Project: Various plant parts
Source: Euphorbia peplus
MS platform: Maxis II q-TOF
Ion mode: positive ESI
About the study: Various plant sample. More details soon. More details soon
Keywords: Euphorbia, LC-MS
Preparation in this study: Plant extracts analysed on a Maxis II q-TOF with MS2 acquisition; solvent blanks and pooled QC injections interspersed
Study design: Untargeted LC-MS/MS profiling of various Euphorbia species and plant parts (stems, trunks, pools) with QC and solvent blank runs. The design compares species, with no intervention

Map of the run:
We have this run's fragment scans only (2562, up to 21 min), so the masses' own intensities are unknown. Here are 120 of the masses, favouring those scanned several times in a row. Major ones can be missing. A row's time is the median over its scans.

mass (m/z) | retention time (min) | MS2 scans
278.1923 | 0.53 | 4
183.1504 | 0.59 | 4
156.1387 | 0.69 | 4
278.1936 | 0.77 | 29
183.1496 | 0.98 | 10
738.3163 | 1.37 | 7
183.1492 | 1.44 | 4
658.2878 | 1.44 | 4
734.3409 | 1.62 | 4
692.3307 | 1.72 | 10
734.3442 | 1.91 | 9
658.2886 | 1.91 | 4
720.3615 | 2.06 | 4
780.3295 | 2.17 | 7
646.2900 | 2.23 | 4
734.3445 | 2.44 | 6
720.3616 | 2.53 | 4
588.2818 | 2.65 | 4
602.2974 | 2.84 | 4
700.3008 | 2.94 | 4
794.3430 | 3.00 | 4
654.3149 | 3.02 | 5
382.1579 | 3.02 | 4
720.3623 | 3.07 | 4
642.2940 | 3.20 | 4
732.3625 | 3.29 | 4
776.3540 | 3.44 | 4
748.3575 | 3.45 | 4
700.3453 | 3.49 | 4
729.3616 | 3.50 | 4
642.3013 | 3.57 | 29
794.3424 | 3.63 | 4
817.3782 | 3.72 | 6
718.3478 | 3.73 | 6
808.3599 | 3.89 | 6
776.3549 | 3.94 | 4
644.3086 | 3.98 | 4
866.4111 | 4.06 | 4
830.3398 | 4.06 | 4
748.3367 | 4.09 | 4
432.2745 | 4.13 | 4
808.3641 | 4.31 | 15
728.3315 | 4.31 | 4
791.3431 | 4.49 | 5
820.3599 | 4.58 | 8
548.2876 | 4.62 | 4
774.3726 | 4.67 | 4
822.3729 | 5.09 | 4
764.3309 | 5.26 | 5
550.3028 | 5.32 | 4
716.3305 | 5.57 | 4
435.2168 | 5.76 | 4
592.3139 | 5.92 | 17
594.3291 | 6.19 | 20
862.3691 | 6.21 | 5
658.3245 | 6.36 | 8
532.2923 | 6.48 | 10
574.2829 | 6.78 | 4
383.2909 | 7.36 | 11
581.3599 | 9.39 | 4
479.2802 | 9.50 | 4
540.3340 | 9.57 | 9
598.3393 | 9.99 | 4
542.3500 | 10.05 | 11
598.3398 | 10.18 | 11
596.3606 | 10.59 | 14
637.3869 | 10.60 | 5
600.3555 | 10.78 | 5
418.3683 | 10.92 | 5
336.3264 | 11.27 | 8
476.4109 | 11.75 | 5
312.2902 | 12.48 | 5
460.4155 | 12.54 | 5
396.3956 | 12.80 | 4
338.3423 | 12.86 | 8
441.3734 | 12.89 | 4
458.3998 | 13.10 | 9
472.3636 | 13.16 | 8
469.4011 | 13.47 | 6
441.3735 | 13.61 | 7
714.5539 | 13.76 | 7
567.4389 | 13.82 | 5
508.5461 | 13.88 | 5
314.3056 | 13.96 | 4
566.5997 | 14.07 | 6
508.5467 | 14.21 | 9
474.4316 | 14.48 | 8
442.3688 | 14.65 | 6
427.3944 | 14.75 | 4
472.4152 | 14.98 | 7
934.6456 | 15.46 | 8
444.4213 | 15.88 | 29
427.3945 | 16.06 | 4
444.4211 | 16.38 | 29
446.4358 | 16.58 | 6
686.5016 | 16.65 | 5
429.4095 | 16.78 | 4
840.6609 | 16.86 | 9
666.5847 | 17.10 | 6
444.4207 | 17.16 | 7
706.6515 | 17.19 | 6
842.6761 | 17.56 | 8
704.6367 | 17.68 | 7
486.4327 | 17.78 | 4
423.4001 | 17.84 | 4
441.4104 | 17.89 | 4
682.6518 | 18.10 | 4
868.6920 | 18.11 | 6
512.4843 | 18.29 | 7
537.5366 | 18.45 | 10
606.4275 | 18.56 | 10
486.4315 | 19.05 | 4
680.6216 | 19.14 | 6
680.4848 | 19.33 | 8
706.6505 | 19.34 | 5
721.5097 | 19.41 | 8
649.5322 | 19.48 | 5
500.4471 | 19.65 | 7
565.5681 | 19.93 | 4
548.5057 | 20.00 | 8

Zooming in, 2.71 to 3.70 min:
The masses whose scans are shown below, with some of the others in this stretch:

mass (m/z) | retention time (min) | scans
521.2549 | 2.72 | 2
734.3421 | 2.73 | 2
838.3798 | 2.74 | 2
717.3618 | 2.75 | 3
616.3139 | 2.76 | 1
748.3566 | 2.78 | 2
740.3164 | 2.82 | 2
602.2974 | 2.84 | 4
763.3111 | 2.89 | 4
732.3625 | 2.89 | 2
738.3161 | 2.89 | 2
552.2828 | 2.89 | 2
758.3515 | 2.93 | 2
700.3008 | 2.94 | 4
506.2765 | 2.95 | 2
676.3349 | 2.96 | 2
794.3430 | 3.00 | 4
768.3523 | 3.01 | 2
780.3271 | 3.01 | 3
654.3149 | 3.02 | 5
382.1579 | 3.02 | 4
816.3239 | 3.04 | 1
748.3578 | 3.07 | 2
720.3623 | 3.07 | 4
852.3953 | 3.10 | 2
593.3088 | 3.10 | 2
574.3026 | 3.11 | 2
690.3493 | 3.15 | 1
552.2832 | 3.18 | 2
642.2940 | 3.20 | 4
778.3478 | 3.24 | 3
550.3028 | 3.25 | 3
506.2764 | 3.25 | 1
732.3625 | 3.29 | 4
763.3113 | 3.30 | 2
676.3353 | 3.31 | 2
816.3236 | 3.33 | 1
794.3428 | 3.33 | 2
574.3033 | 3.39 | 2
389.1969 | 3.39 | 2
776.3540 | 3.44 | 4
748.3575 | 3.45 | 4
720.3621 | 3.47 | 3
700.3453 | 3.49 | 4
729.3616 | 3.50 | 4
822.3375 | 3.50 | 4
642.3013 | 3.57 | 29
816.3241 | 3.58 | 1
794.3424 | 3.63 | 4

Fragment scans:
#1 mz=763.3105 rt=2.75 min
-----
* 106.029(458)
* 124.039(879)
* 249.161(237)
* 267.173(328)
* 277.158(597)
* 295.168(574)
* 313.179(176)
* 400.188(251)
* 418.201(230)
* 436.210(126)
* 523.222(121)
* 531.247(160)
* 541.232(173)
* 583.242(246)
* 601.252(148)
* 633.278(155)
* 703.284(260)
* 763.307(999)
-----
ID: Tentative composition C40H47N2O13+. (p = 0.75).
Fragment ions:
- 763.307 C40H47N2O13+ precursor
- 703.284 C38H43N2O11+
- 633.278 C35H41N2O9+
- 601.252 C34H37N2O8+
- 583.242 C34H35N2O7+
- 436.210 C26H30NO5+
- 400.188 C26H26NO3+
- 313.179 C20H25O3+
- 295.168 C20H23O2+
- 277.158 C20H21O+
- 124.039 C6H6NO2+
- 106.029 C6H4NO+

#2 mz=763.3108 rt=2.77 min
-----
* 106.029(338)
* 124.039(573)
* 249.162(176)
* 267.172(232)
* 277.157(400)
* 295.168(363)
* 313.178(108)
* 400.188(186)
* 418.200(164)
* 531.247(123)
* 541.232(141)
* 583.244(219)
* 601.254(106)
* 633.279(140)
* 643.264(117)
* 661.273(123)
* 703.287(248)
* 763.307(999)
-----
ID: Tentative composition C40H47N2O13+. (p = 0.75).
Fragment ions:
- 763.307 C40H47N2O13+ precursor
- 703.287 C38H43N2O11+
- 661.273 C36H41N2O10+
- 643.264 C36H39N2O9+
- 633.279 C35H41N2O9+
- 601.254 C34H37N2O8+
- 418.200 C26H28NO4+
- 400.188 C26H26NO3+
- 249.162 C19H21+
- 124.039 C6H6NO2+
- 106.029 C6H4NO+

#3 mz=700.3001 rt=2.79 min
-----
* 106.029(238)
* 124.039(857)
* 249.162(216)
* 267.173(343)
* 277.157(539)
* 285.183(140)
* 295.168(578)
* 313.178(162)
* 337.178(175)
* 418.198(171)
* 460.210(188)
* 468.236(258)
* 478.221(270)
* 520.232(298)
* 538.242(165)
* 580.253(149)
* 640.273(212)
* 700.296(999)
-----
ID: Tentative composition C36H46NO13+. (p = 0.82).
Fragment ions:
- 700.296 C36H46NO13+ precursor
- 640.273 C34H42NO11+
- 580.253 C32H38NO9+
- 538.242 C30H36NO8+
- 520.232 C30H34NO7+
- 478.221 C28H32NO6+
- 468.236 C27H34NO6+
- 460.210 C28H30NO5+
- 418.198 C26H28NO4+
- 337.178 C22H25O3+
- 313.178 C20H25O3+
- 295.168 C20H23O2+
- 285.183 C19H25O2+
- 277.157 C20H21O+
- 267.173 C19H23O+
- 249.162 C19H21+
- 124.039 C6H6NO2+
- 106.029 C6H4NO+

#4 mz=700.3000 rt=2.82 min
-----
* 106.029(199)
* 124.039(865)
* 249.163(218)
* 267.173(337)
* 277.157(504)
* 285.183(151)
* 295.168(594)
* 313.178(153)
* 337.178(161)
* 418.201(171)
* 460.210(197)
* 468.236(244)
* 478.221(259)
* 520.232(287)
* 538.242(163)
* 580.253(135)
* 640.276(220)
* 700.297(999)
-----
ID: Tentative composition C36H46NO13+. (p = 0.82).
Fragment ions:
- 700.297 C36H46NO13+ precursor
- 640.276 C34H42NO11+
- 580.253 C32H38NO9+
- 538.242 C30H36NO8+
- 520.232 C30H34NO7+
- 478.221 C28H32NO6+
- 468.236 C27H34NO6+
- 460.210 C28H30NO5+
- 418.201 C26H28NO4+
- 337.178 C22H25O3+
- 313.178 C20H25O3+
- 295.168 C20H23O2+
- 285.183 C19H25O2+
- 277.157 C20H21O+
- 267.173 C19H23O+
- 249.163 C19H21+
- 124.039 C6H6NO2+
- 106.029 C6H4NO+

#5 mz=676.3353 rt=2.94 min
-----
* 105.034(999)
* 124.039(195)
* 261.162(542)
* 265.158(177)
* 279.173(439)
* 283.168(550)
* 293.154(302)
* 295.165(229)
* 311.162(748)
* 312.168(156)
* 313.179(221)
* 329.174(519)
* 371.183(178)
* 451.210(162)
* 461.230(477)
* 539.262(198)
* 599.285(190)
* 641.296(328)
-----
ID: Ion C35H50NO12+, likely [M+NH4]+ of C35H46O12; structure open. This scan alone may not settle the call. (p = 0.89).
Fragment ions:
- 641.296 C35H45O11+
- 599.285 C33H43O10+
- 539.262 C31H39O8+
- 451.210 C27H31O6+
- 329.174 C20H25O4+
- 313.179 C20H25O3+
- 311.162 C20H23O3+
- 295.165 C20H23O2+
- 293.154 C20H21O2+
- 283.168 C19H23O2+
- 279.173 C20H23O+
- 265.158 C19H21O+
- 261.162 C20H21+
- 105.034 C7H5O+

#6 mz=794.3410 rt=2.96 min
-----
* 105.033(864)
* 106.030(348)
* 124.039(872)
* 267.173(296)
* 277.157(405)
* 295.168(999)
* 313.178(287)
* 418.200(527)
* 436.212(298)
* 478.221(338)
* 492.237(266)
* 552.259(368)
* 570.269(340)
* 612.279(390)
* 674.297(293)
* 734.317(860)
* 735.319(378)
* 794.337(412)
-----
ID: Tentative composition C42H52NO14+. (p = 0.67).
Fragment ions:
- 794.337 C42H52NO14+ precursor
- 734.317 C40H48NO12+
- 674.297 C38H44NO10+
- 418.200 C26H28NO4+
- 313.178 C20H25O3+
- 295.168 C20H23O2+
- 277.157 C20H21O+
- 267.173 C19H23O+
- 124.039 C6H6NO2+
- 106.030 C6H4NO+
- 105.033 C7H5O+

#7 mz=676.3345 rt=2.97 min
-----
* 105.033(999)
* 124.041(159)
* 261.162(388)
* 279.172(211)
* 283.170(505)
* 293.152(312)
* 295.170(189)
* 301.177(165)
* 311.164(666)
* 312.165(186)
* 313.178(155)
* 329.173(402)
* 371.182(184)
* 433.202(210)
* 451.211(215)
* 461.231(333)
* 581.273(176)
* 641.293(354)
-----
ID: Ion C35H50NO12+, likely [M+NH4]+ of C35H46O12; structure open. This scan alone may not settle the call. (p = 0.89).
Fragment ions:
- 641.293 C35H45O11+
- 581.273 C33H41O9+
- 461.231 C22H37O10+
- 433.202 C20H33O10+
- 329.173 C20H25O4+
- 313.178 C20H25O3+
- 311.164 C20H23O3+
- 301.177 C19H25O3+
- 295.170 C20H23O2+
- 293.152 C20H21O2+
- 283.170 C19H23O2+
- 279.172 C20H23O+
- 261.162 C20H21+
- 105.033 C7H5O+

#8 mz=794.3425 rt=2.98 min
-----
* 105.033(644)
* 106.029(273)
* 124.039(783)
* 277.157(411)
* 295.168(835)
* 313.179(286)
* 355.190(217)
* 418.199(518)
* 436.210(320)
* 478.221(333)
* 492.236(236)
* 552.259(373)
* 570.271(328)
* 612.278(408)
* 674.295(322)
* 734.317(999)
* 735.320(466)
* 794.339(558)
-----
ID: Tentative composition C42H52NO14+. (p = 0.67).
Fragment ions:
- 794.339 C42H52NO14+ precursor
- 734.317 C40H48NO12+
- 674.295 C38H44NO10+
- 492.236 C29H34NO6+
- 478.221 C28H32NO6+
- 436.210 C26H30NO5+
- 418.199 C26H28NO4+
- 355.190 C22H27O4+
- 313.179 C20H25O3+
- 295.168 C20H23O2+
- 277.157 C20H21O+
- 124.039 C6H6NO2+
- 106.029 C6H4NO+
- 105.033 C7H5O+

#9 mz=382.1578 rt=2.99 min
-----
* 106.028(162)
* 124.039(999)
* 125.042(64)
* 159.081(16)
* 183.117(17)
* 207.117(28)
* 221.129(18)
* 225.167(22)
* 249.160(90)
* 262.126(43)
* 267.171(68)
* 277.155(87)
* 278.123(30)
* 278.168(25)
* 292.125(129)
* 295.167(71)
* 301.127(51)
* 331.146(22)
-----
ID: Formula candidates: C21H24N3O2S+, score 0.19.

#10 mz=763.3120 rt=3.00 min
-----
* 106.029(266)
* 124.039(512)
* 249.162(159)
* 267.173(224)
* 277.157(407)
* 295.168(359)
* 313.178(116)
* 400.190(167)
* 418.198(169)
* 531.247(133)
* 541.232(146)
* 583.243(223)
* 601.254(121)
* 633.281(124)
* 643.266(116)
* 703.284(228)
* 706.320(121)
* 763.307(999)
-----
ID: Tentative composition C40H47N2O13+. (p = 0.75).
Fragment ions:
- 763.307 C40H47N2O13+ precursor
- 703.284 C38H43N2O11+
- 633.281 C35H41N2O9+
- 601.254 C34H37N2O8+
- 583.243 C34H35N2O7+
- 418.198 C26H28NO4+
- 400.190 C26H26NO3+
- 295.168 C20H23O2+
- 277.157 C20H21O+
- 267.173 C19H23O+
- 249.162 C19H21+
- 124.039 C6H6NO2+
- 106.029 C6H4NO+

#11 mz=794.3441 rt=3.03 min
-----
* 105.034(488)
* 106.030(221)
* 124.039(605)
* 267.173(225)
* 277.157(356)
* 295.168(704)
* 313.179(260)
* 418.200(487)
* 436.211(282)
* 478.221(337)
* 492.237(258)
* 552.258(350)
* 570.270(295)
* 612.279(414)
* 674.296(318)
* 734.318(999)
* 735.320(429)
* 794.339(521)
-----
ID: Tentative composition C42H52NO14+. (p = 0.67).
Fragment ions:
- 794.339 C42H52NO14+ precursor
- 734.318 C40H48NO12+
- 674.296 C38H44NO10+
- 418.200 C26H28NO4+
- 313.179 C20H25O3+
- 295.168 C20H23O2+
- 277.157 C20H21O+
- 267.173 C19H23O+
- 124.039 C6H6NO2+
- 106.030 C6H4NO+
- 105.034 C7H5O+

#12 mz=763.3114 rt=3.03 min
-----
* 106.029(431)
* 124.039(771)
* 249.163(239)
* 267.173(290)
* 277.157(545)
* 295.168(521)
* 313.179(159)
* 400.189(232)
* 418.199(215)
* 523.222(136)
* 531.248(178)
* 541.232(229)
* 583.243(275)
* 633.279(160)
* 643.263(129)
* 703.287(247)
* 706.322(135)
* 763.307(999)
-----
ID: Tentative composition C40H47N2O13+. (p = 0.75).
Fragment ions:
- 763.307 C40H47N2O13+ precursor
- 703.287 C38H43N2O11+
- 643.263 C36H39N2O9+
- 633.279 C35H41N2O9+
- 583.243 C34H35N2O7+
- 418.199 C26H28NO4+
- 400.189 C26H26NO3+
- 295.168 C20H23O2+
- 267.173 C19H23O+
- 249.163 C19H21+
- 124.039 C6H6NO2+
- 106.029 C6H4NO+

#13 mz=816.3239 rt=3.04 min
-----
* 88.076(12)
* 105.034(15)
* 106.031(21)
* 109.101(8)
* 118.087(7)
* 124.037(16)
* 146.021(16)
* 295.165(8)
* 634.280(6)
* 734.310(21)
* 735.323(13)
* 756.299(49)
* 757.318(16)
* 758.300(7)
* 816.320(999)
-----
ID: Precursor loses C2H4O2 to 756.299. Low-mass fragments fit 118.087 C5H12NO2+, 88.076 C4H10NO+.

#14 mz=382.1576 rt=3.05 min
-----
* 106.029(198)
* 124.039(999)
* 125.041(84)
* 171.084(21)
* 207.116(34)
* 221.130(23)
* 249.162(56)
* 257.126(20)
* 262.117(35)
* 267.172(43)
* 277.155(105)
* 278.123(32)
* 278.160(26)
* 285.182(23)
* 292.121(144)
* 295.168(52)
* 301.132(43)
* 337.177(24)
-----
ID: Formula candidates: C21H24N3O2S+, score 0.49.

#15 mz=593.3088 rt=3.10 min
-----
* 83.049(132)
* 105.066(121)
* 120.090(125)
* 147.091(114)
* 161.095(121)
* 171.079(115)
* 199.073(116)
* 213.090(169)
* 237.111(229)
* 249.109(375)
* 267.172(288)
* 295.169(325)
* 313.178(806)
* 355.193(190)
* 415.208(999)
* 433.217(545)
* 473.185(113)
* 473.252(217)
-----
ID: Tentative composition C30H45N2O10+. Another ion of the same compound would help confirm this. (p = 0.89).
Fragment ions:
- 295.169 C20H23O2+
- 237.111 C13H17O4+
- 213.090 C14H13O2+
- 171.079 C12H11O+
- 161.095 C11H13O+
- 147.091 C9H11N2+
- 105.066 C3H9N2O2+
- 83.049 C5H7O+

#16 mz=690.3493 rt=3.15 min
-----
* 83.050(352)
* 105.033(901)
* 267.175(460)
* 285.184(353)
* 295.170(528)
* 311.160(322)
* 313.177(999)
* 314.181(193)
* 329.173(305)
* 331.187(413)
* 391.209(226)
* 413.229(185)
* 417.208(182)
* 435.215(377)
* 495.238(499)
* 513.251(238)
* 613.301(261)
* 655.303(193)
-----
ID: Formula candidates: C36H52NO12+, score 0.16.

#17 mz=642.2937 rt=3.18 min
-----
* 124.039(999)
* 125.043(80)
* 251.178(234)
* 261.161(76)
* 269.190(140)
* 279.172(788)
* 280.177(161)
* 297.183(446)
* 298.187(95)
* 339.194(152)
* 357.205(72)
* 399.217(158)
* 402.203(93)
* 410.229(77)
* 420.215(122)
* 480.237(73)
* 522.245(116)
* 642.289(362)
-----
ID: Tentatively C=C1C(OC(C)=O)CC(OC(=O)c2cccnc2)C(C)(C)C=CC(C)C(=O)C2(OC(C)=O)CC(C)C(OC(C)=O)C2C1OC(C)=O or a related isomer (C34H43NO11, [M+H]+). (p = 0.51). Likely class: Prenol lipids.
Fragment ions:
- 642.289 C34H44NO11+ precursor
- 522.245 C30H36NO7+
- 480.237 C28H34NO6+
- 420.215 C26H30NO4+
- 410.229 C25H32NO4+
- 402.203 C26H28NO3+
- 357.205 C22H29O4+
- 339.194 C22H27O3+
- 297.183 C20H25O2+
- 279.172 C20H23O+
- 269.190 C19H25O+
- 261.161 C20H21+
- 251.178 C19H23+
- 124.039 C6H6NO2+
Candidates for C34H43NO11 [M+H]+, with the chance of each:
- 0.27 C=C1C(OC(C)=O)CC(OC(=O)c2cccnc2)C(C)(C)C=CC(C)C(=O)C2(OC(C)=O)CC(C)C(OC(C)=O)C2C1OC(C)=O
- 0.07 C=C1CC(OC(C)=O)C(OC(=O)c2cccnc2)C(C)(C)C=CC(C)C(=O)C2(OC(C)=O)CC(C)C(OC(C)=O)C2C1OC(C)=O
- 0.66 something else

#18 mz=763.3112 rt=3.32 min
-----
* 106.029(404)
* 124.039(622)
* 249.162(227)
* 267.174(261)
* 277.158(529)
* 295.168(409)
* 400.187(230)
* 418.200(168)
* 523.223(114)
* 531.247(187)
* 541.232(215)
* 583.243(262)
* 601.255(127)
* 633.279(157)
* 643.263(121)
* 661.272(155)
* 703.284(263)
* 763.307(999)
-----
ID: Tentative composition C40H47N2O13+. (p = 0.75).
Fragment ions:
- 763.307 C40H47N2O13+ precursor
- 703.284 C38H43N2O11+
- 661.272 C36H41N2O10+
- 643.263 C36H39N2O9+
- 633.279 C35H41N2O9+
- 583.243 C34H35N2O7+
- 418.200 C26H28NO4+
- 400.187 C26H26NO3+
- 277.158 C20H21O+
- 267.174 C19H23O+
- 249.162 C19H21+
- 124.039 C6H6NO2+
- 106.029 C6H4NO+

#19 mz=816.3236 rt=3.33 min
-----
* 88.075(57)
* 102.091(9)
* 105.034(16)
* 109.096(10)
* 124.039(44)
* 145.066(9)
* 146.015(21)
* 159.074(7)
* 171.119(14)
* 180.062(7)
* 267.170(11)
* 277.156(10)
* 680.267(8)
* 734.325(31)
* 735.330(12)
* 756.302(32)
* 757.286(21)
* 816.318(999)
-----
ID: Precursor loses C2H4O2 to 756.302. Low-mass fragments fit 88.075 C4H10NO+.

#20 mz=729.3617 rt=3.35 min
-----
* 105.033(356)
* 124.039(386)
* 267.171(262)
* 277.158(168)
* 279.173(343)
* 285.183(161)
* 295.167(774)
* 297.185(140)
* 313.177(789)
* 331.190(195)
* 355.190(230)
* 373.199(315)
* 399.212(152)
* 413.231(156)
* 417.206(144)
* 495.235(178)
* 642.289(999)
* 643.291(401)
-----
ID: Tentative composition C38H53N2O12+. Another ion of the same compound would help confirm this. (p = 0.59).
Fragment ions:
- 642.289 C34H44NO11+
- 355.190 C22H27O4+
- 331.190 C20H27O4+
- 297.185 C20H25O2+
- 279.173 C20H23O+
- 277.158 C20H21O+
- 124.039 C6H6NO2+
- 105.033 C7H5O+

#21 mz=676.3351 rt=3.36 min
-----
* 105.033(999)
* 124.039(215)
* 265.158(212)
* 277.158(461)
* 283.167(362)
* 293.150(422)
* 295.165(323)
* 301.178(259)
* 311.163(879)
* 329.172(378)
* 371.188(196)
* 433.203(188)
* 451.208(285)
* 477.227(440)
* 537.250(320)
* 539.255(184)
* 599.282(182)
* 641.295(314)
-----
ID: Precursor loses H2O + NH3 to 641.295. Formula candidates: C35H50NO12+, score 0.12.

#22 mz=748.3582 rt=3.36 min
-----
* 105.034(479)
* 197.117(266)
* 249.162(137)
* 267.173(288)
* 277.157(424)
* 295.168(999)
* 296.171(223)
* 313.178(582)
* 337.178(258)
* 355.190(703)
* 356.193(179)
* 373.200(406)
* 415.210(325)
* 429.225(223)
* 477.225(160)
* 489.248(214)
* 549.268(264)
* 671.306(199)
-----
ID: Ion C38H54NO14+, likely [M+NH4]+ of C38H50O14; structure open. (p = 0.89).
Fragment ions:
- 671.306 C36H47O12+
- 549.268 C29H41O10+
- 477.225 C29H33O6+
- 429.225 C25H33O6+
- 415.210 C24H31O6+
- 373.200 C22H29O5+
- 355.190 C22H27O4+
- 337.178 C22H25O3+
- 313.178 C20H25O3+
- 295.168 C20H23O2+
- 277.157 C20H21O+
- 267.173 C19H23O+
- 249.162 C19H21+
- 197.117 C11H17O3+
- 105.034 C7H5O+

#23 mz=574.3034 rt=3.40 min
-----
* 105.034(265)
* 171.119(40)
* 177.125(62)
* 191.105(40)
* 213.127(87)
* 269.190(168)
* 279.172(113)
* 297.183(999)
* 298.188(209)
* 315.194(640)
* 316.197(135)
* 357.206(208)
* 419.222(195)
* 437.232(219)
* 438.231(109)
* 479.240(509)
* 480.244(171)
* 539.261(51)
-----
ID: Ion C31H44NO9+, likely [M+NH4]+ of C31H40O9; structure open. (p = 0.88).
Fragment ions:
- 539.261 C31H39O8+
- 479.240 C29H35O6+
- 438.231 C26H32NO5+
- 437.232 C27H33O5+
- 419.222 C20H35O9+
- 357.206 C22H29O4+
- 315.194 C20H27O3+
- 297.183 C20H25O2+
- 279.172 C20H23O+
- 269.190 C19H25O+
- 213.127 C15H17O+
- 191.105 C12H15O2+
- 177.125 C12H17O+
- 105.034 C7H5O+

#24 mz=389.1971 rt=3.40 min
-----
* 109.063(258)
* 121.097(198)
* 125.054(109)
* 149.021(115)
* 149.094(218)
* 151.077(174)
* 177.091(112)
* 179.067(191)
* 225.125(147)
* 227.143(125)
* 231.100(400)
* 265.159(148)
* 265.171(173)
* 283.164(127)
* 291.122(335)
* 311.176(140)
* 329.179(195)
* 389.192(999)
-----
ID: Tentative composition C22H29O6+. This scan alone may not settle the call.

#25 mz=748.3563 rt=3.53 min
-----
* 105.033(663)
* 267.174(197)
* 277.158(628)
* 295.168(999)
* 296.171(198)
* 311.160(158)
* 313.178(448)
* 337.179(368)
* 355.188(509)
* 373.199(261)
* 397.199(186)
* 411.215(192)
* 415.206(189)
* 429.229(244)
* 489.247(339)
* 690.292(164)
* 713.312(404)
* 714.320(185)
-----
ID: Ion C38H54NO14+, likely [M+NH4]+ of C38H50O14; structure open. (p = 0.86).
Fragment ions:
- 713.312 C38H49O13+
- 489.247 C27H37O8+
- 411.215 C25H31O5+
- 397.199 C24H29O5+
- 373.199 C22H29O5+
- 355.188 C22H27O4+
- 337.179 C22H25O3+
- 313.178 C20H25O3+
- 311.160 C20H23O3+
- 295.168 C20H23O2+
- 277.158 C20H21O+
- 267.174 C19H23O+
- 105.033 C7H5O+

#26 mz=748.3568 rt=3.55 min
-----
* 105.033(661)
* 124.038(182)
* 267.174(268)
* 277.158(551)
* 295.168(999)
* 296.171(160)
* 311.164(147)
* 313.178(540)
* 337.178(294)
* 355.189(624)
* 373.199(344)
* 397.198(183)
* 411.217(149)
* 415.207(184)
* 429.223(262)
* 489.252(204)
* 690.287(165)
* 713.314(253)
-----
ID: Ion C38H54NO14+, likely [M+NH4]+ of C38H50O14; structure open. (p = 0.86).
Fragment ions:
- 713.314 C38H49O13+
- 429.223 C25H33O6+
- 415.207 C24H31O6+
- 373.199 C22H29O5+
- 355.189 C22H27O4+
- 337.178 C22H25O3+
- 313.178 C20H25O3+
- 311.164 C20H23O3+
- 295.168 C20H23O2+
- 277.158 C20H21O+
- 267.174 C19H23O+
- 105.033 C7H5O+

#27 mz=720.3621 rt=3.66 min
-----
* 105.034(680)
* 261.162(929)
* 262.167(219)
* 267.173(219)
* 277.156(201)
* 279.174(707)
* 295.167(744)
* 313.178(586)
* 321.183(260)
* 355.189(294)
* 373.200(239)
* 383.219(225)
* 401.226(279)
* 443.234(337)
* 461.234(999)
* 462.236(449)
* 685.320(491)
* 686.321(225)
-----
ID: Precursor loses H2O + NH3 to 685.320. Formula candidates: C37H54NO13+, score 0.09.

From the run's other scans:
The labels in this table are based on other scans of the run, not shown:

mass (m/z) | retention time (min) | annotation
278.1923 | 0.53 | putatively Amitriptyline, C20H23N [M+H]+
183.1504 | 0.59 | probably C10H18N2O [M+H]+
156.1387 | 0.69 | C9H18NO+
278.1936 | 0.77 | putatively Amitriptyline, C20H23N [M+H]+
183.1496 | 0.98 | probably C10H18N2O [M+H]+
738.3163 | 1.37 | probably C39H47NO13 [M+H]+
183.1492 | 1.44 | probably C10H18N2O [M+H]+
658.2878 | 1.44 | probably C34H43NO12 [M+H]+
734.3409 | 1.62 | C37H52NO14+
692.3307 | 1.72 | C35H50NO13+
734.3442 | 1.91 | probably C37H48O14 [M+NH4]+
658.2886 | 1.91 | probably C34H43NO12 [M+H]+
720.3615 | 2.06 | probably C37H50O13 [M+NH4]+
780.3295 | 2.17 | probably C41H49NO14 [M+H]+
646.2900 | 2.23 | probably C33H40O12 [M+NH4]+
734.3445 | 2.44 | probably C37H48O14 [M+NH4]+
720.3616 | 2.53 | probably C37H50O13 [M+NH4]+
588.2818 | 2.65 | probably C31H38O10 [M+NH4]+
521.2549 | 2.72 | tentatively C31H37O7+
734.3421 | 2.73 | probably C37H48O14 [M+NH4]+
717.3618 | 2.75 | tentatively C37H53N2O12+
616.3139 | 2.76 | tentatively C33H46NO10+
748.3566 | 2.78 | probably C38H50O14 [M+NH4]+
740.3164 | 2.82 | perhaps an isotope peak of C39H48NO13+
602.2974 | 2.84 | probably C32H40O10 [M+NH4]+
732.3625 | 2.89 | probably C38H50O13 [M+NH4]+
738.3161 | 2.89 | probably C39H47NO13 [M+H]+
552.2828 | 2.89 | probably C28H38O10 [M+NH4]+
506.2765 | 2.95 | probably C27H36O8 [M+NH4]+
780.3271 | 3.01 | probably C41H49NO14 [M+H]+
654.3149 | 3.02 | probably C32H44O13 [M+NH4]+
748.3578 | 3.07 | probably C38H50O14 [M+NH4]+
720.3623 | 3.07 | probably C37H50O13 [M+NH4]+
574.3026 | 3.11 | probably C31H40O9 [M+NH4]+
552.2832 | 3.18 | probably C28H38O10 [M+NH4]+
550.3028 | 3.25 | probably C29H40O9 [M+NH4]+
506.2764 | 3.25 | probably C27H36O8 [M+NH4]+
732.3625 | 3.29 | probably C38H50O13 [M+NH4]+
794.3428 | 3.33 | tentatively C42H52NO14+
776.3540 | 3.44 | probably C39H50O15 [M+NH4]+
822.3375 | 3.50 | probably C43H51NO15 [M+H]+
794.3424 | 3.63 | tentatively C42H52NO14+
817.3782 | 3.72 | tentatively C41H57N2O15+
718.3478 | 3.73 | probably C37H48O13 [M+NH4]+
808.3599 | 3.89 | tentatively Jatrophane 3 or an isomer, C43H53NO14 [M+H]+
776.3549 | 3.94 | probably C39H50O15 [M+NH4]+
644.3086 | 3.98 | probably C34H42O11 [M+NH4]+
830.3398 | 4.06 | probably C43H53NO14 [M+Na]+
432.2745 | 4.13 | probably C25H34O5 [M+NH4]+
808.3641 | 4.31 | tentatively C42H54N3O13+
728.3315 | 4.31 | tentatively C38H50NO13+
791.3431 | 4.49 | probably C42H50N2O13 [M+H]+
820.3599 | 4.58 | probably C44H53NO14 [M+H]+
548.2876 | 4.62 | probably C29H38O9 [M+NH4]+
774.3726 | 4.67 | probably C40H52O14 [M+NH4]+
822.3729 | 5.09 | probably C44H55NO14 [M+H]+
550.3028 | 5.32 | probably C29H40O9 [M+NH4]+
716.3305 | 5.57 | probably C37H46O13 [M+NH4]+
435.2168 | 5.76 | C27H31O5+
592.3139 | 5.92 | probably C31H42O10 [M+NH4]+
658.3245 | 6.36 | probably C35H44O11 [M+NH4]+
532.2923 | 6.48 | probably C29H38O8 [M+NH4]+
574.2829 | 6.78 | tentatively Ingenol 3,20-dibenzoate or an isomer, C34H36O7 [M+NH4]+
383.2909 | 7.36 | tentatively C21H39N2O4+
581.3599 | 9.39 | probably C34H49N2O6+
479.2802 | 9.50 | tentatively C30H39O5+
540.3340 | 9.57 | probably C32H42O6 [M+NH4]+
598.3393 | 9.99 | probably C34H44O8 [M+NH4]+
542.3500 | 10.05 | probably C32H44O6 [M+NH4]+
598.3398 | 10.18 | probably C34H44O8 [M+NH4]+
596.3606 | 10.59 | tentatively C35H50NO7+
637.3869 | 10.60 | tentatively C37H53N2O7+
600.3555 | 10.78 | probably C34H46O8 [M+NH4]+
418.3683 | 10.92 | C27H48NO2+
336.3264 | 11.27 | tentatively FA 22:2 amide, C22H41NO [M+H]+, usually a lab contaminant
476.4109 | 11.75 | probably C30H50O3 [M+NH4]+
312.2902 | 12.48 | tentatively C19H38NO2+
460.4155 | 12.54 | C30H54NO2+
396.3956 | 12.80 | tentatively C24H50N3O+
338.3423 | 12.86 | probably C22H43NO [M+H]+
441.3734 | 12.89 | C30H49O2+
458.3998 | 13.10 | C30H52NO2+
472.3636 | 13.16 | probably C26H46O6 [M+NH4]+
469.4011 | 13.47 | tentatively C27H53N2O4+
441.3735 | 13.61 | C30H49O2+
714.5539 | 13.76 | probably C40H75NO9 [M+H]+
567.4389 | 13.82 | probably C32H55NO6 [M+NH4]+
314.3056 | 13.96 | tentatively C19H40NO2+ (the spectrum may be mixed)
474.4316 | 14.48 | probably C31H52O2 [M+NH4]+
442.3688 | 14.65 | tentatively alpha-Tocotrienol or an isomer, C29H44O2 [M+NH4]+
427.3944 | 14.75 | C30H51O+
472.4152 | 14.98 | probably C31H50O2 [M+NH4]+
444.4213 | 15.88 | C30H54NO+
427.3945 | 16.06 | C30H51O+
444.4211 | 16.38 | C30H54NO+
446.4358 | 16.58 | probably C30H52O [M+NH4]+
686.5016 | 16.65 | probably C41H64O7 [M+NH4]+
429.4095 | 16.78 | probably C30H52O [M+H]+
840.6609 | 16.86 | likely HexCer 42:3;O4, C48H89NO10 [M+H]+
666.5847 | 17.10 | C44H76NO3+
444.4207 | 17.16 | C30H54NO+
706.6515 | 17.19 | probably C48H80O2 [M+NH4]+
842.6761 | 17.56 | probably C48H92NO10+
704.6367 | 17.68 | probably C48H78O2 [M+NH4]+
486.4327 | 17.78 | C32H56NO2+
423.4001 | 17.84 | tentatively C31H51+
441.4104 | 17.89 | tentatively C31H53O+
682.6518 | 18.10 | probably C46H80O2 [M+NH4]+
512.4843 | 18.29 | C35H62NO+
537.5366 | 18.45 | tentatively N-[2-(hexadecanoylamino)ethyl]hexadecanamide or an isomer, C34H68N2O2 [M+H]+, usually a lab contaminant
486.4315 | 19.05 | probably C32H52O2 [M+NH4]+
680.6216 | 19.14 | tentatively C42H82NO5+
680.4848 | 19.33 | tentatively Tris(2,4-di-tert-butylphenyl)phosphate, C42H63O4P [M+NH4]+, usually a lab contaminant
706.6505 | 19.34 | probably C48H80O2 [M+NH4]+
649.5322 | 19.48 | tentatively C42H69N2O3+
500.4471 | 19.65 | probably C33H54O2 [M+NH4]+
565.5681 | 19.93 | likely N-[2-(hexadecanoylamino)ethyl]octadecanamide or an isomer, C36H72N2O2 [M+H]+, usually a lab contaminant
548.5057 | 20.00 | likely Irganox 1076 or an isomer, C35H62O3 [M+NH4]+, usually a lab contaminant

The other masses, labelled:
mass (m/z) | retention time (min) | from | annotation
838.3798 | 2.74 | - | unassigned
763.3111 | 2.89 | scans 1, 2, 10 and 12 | tentatively C40H47N2O13+
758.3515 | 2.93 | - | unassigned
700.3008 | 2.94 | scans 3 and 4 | tentatively C36H46NO13+
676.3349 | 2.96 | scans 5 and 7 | probably C35H46O12 [M+NH4]+
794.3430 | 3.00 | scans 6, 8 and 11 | tentatively C42H52NO14+
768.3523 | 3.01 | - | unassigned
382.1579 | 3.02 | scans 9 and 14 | unassigned
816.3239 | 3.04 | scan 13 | unassigned
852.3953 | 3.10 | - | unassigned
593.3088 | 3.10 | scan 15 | tentatively C30H45N2O10+
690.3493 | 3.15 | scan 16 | unassigned
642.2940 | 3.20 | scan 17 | tentatively C=C1C(OC(C)=O)CC(OC(=O)c2cccnc2)C(C)(C)C=CC(C)C(=O)C2(OC(C)=O)CC(C)C(OC(C)=O)C2C1OC(C)=O or an isomer, C34H43NO11 [M+H]+
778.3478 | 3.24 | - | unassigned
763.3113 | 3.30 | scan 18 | tentatively C40H47N2O13+
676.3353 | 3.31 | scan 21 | unassigned
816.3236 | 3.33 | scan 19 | unassigned
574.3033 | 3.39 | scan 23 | probably C31H40O9 [M+NH4]+
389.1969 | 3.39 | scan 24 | tentatively C22H29O6+
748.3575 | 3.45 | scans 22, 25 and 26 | probably C38H50O14 [M+NH4]+
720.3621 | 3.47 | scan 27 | unassigned
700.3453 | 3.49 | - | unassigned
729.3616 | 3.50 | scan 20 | tentatively C38H53N2O12+
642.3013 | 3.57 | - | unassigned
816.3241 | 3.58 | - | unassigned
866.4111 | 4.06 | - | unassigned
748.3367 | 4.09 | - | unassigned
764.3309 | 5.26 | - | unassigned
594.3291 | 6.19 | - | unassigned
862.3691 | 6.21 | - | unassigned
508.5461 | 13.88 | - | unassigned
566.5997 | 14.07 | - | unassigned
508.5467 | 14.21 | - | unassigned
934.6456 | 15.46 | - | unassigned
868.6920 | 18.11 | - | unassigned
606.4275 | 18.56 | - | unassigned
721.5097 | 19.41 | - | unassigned